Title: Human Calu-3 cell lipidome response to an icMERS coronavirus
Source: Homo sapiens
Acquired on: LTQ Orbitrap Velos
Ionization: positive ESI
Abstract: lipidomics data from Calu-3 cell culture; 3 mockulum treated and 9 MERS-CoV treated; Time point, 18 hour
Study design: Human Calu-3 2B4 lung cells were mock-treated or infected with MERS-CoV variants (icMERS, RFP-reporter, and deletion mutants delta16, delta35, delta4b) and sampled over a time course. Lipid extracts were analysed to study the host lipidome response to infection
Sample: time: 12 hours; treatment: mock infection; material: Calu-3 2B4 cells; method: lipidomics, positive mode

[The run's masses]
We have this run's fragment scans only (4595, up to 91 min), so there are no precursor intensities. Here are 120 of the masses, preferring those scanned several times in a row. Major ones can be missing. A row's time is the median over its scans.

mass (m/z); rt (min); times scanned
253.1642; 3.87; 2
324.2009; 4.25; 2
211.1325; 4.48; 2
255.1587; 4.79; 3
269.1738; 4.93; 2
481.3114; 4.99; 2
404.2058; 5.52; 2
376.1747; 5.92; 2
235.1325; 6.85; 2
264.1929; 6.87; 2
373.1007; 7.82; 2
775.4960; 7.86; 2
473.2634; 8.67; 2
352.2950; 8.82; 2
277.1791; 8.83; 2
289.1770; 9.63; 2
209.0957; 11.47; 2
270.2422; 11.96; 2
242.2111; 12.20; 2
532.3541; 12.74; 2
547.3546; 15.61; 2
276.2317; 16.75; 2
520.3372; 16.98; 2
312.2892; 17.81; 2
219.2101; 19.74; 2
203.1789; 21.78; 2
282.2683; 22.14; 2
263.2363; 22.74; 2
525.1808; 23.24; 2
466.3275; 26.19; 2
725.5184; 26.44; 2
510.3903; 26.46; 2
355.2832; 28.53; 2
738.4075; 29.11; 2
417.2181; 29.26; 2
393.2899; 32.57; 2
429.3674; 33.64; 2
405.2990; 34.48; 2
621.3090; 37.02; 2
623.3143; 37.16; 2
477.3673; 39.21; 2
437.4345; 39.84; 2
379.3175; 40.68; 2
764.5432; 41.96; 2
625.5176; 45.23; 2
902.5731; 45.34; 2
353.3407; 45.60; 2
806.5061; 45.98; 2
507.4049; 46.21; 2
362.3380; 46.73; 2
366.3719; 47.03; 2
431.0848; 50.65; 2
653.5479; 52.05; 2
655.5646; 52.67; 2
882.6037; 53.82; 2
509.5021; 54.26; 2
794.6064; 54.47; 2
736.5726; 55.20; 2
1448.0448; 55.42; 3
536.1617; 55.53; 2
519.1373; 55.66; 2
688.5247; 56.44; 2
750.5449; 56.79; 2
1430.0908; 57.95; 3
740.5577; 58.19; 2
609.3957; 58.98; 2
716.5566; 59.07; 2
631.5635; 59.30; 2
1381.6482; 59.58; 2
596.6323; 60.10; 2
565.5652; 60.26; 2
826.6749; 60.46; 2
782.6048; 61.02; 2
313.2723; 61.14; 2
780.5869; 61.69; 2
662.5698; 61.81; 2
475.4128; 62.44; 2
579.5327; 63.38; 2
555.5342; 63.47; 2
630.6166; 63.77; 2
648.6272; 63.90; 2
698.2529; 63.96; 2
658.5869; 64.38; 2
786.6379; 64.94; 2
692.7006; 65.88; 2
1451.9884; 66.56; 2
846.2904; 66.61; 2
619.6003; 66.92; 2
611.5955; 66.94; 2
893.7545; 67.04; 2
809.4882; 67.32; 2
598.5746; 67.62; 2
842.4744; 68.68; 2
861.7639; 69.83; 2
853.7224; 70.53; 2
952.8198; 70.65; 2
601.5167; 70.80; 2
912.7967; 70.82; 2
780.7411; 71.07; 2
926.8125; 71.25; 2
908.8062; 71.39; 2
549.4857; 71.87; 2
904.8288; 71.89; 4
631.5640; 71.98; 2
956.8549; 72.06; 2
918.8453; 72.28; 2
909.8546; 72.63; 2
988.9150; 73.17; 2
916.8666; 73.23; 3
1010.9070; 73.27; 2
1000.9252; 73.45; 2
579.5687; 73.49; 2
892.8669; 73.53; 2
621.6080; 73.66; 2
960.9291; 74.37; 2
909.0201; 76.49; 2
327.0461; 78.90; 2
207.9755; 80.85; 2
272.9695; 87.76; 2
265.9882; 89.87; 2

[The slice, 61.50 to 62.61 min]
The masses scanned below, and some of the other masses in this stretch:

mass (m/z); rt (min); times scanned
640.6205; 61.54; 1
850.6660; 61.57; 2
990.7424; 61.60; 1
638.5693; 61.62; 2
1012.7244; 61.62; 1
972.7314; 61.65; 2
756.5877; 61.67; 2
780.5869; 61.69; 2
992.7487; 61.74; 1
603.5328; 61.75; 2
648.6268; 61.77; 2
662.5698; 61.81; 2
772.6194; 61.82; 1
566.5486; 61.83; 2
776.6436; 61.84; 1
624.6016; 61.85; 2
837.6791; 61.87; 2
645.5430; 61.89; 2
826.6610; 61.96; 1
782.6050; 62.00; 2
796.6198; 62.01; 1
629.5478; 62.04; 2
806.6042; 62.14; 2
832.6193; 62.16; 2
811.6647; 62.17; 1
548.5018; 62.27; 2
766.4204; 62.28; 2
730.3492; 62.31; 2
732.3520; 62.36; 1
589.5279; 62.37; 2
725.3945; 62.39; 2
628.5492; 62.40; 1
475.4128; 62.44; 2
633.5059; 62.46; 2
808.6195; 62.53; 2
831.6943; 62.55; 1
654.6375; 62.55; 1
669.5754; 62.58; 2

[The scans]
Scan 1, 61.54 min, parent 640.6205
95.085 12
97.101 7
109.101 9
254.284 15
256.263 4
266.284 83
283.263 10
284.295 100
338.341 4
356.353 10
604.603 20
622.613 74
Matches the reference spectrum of Cer 40:0;O3: C40H81NO4, ion [M+H]+.

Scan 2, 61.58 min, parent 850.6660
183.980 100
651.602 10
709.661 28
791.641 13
C50H93NO7P+; most likely C50H92NO7P as [M+H]+. No structure assigned. A better scan would help confirm this.

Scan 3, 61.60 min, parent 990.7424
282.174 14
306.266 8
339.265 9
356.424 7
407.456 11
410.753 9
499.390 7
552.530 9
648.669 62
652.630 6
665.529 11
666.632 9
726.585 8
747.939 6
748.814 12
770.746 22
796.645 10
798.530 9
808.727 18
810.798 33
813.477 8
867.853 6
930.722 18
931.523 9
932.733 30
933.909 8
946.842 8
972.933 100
Best ion formula, uncertain: C54H104NO14+. This ion alone may not settle the call.

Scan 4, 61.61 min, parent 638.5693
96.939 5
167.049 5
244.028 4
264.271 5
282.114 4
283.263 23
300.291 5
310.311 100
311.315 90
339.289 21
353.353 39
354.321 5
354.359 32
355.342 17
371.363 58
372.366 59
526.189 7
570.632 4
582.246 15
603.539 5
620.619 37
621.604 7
Best ion formula, uncertain: C39H76NO5+.

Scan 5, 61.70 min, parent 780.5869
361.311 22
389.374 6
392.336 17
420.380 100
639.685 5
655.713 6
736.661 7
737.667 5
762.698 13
The ion is C45H83NO7P+. A better scan would help confirm this.

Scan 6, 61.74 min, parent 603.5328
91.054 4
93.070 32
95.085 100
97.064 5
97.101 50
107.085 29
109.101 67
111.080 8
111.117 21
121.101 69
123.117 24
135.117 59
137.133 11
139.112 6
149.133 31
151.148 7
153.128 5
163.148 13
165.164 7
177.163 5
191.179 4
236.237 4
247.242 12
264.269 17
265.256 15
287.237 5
C39H71O4+; most likely C39H72O5 as [M+H-H2O]+. No structure assigned.

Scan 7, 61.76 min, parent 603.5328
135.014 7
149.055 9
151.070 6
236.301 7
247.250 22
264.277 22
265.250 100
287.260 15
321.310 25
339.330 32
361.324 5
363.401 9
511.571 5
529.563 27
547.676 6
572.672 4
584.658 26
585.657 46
The ion is C39H71O4+. A better scan would help confirm this.

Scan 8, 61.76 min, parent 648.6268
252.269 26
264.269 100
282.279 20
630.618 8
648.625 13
Fragments are those of a ceramide. Mass fits Cer 18:1;O2/24:1, C42H81NO3, as [M+H]+. Double-bond positions are not determined.

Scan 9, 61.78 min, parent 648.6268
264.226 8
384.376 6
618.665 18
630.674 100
The ion is C42H82NO3+. A better scan would help confirm this. Much of the strong signal is not assigned to this ion.

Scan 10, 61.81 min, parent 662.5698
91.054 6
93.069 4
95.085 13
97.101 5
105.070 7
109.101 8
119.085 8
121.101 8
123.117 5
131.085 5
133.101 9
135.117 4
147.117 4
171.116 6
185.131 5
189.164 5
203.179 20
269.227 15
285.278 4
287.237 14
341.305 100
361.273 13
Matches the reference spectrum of DG 18:0_20:4: C41H72O5, ion [M+NH4]+.

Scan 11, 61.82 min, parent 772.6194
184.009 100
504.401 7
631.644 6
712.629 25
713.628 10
Best ion formula, uncertain: C44H87NO7P+. This ion alone may not settle the call. Much of the strong signal is not assigned to this ion.

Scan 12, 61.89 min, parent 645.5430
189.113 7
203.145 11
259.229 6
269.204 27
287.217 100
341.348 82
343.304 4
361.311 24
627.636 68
Appears at about the same time as scan 10, and the two masses fit one molecule, C41H72O5, as [M+NH4]+ there and [M+H]+ here. The ion is then C41H73O5+.

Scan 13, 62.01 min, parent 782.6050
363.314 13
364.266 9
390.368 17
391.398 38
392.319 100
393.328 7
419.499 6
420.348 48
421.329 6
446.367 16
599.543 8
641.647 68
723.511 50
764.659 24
The ion is C45H85NO7P+. A better scan would help confirm this.

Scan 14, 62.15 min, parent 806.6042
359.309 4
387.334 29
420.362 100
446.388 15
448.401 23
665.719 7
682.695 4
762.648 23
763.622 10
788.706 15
The ion is C47H85NO7P+. A better scan would help confirm this.

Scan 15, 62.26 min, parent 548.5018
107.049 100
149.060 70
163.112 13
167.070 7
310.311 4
[M+NH4]+ of C35H62O3; probably Irganox 1076, CCCCCCCCCCCCCCCCCCOC(=O)CCc1cc(C(C)(C)C)c(O)c(C(C)(C)C)c1 or a near isomer.

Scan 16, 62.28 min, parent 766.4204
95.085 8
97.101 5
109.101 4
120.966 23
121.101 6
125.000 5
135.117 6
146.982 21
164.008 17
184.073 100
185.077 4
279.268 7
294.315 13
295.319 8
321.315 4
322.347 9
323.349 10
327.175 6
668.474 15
Low-mass fragments fit 135.117 C10H15+, 121.101 C9H13+, 95.085 C7H11+.

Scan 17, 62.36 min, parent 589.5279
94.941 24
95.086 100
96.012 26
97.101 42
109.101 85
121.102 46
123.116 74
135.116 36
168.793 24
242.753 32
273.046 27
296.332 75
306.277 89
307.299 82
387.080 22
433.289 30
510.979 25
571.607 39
Best ion formula, uncertain: C37H69N2O3+. This ion alone may not settle the call.

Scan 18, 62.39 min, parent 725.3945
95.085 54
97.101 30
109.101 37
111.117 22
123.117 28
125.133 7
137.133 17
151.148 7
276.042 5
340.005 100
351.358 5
Low-mass fragments fit 123.117 C9H15+, 111.117 C8H15+, 109.101 C8H13+, 97.101 C7H13+, 95.085 C7H11+.

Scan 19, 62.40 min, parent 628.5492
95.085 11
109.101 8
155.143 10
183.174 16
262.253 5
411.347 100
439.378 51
Level 3: TG 34:0 | C37H70O6 | [M+NH4]+.

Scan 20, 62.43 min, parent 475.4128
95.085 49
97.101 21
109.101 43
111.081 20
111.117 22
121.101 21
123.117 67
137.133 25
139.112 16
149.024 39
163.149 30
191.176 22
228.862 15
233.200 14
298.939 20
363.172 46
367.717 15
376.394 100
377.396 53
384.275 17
Best ion formula, uncertain: C31H55O3+. A better scan would help confirm this.

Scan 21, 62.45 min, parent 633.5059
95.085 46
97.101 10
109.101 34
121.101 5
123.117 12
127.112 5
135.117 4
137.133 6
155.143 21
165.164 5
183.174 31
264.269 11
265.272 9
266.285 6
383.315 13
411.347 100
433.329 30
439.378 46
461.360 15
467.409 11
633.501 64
Comes out with scan 19, and the two masses fit one molecule, C37H70O6, as [M+NH4]+ there and [M+Na]+ here. Without that clue: Low-mass fragments fit 155.143 C10H19O+, 123.117 C9H15+, 109.101 C8H13+, 97.101 C7H13+, 95.085 C7H11+.

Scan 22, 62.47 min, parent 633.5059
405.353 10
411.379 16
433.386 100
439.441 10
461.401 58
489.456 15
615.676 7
Appears at about the same time as scan 19, and together they fit one molecule, C37H70O6, as [M+NH4]+ there and [M+Na]+ here. That would make the ion C37H70NaO6+.

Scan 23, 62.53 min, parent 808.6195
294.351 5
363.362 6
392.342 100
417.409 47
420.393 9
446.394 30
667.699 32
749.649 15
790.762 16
The ion is C47H87NO7P+. Likely class: Glycerophospholipids. A better scan would help confirm this.

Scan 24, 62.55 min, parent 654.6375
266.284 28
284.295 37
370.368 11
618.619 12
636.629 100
C41H84NO4+; most likely C41H83NO4 as [M+H]+. No structure assigned.

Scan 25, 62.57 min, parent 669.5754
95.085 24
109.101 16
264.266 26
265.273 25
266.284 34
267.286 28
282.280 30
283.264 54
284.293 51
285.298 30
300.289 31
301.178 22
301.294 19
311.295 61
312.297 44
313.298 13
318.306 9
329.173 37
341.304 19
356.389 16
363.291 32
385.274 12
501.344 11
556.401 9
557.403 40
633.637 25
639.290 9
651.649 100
Low-mass fragments fit 109.101 C8H13+, 95.085 C7H11+.

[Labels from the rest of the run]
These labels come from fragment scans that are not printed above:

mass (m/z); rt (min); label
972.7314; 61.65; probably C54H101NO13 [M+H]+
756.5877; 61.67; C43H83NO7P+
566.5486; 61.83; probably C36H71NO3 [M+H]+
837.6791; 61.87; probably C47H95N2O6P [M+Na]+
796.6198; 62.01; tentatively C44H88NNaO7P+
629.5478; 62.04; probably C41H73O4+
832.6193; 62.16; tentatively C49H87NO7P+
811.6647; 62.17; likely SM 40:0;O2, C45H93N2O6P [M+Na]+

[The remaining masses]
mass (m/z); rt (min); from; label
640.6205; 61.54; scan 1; putatively Cer 40:0;O3, C40H81NO4 [M+H]+
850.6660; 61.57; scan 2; probably C50H92NO7P [M+H]+
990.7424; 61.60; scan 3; tentatively C54H104NO14+
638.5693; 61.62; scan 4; tentatively C39H76NO5+
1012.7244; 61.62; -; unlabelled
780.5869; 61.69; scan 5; probably C45H83NO7P+
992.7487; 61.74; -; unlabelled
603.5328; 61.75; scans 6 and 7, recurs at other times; probably C39H72O5 [M+H-H2O]+ (perhaps background, or a peak's tail)
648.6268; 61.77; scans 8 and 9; Cer 18:1;O2/24:1, C42H81NO3 [M+H]+
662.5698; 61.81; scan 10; putatively DG 18:0_20:4, C41H72O5 [M+NH4]+
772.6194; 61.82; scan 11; tentatively C44H87NO7P+ (the spectrum may be mixed)
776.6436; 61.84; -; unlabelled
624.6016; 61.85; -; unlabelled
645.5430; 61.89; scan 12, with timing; probably [M+H]+ of the molecule that gives 662.5698 (putatively DG 18:0_20:4)
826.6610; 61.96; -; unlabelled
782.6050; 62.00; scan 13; probably C45H85NO7P+
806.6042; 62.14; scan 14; probably C47H85NO7P+
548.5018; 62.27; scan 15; likely Irganox 1076 or an isomer, C35H62O3 [M+NH4]+, usually a lab contaminant
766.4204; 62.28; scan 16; unlabelled
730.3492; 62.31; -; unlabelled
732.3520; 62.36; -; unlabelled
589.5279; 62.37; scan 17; tentatively C37H69N2O3+
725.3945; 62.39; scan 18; unlabelled
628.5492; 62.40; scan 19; TG 34:0, C37H70O6 [M+NH4]+
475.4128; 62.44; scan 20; tentatively C31H55O3+
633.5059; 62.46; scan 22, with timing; probably [M+Na]+ of the molecule that gives 628.5492 (TG 34:0)
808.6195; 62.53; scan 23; probably C47H87NO7P+
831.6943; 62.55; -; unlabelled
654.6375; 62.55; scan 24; probably C41H83NO4 [M+H]+
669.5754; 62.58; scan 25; unlabelled

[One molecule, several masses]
- At 61.81 min, 2 masses probably come from one molecule, putatively DG 18:0_20:4 (C41H72O5): 662.5698 [M+NH4]+ and 645.5430 [M+H]+.
- At 62.40 min, 2 masses probably come from one molecule, TG 34:0 (C37H70O6): 628.5492 [M+NH4]+ and 633.5059 [M+Na]+.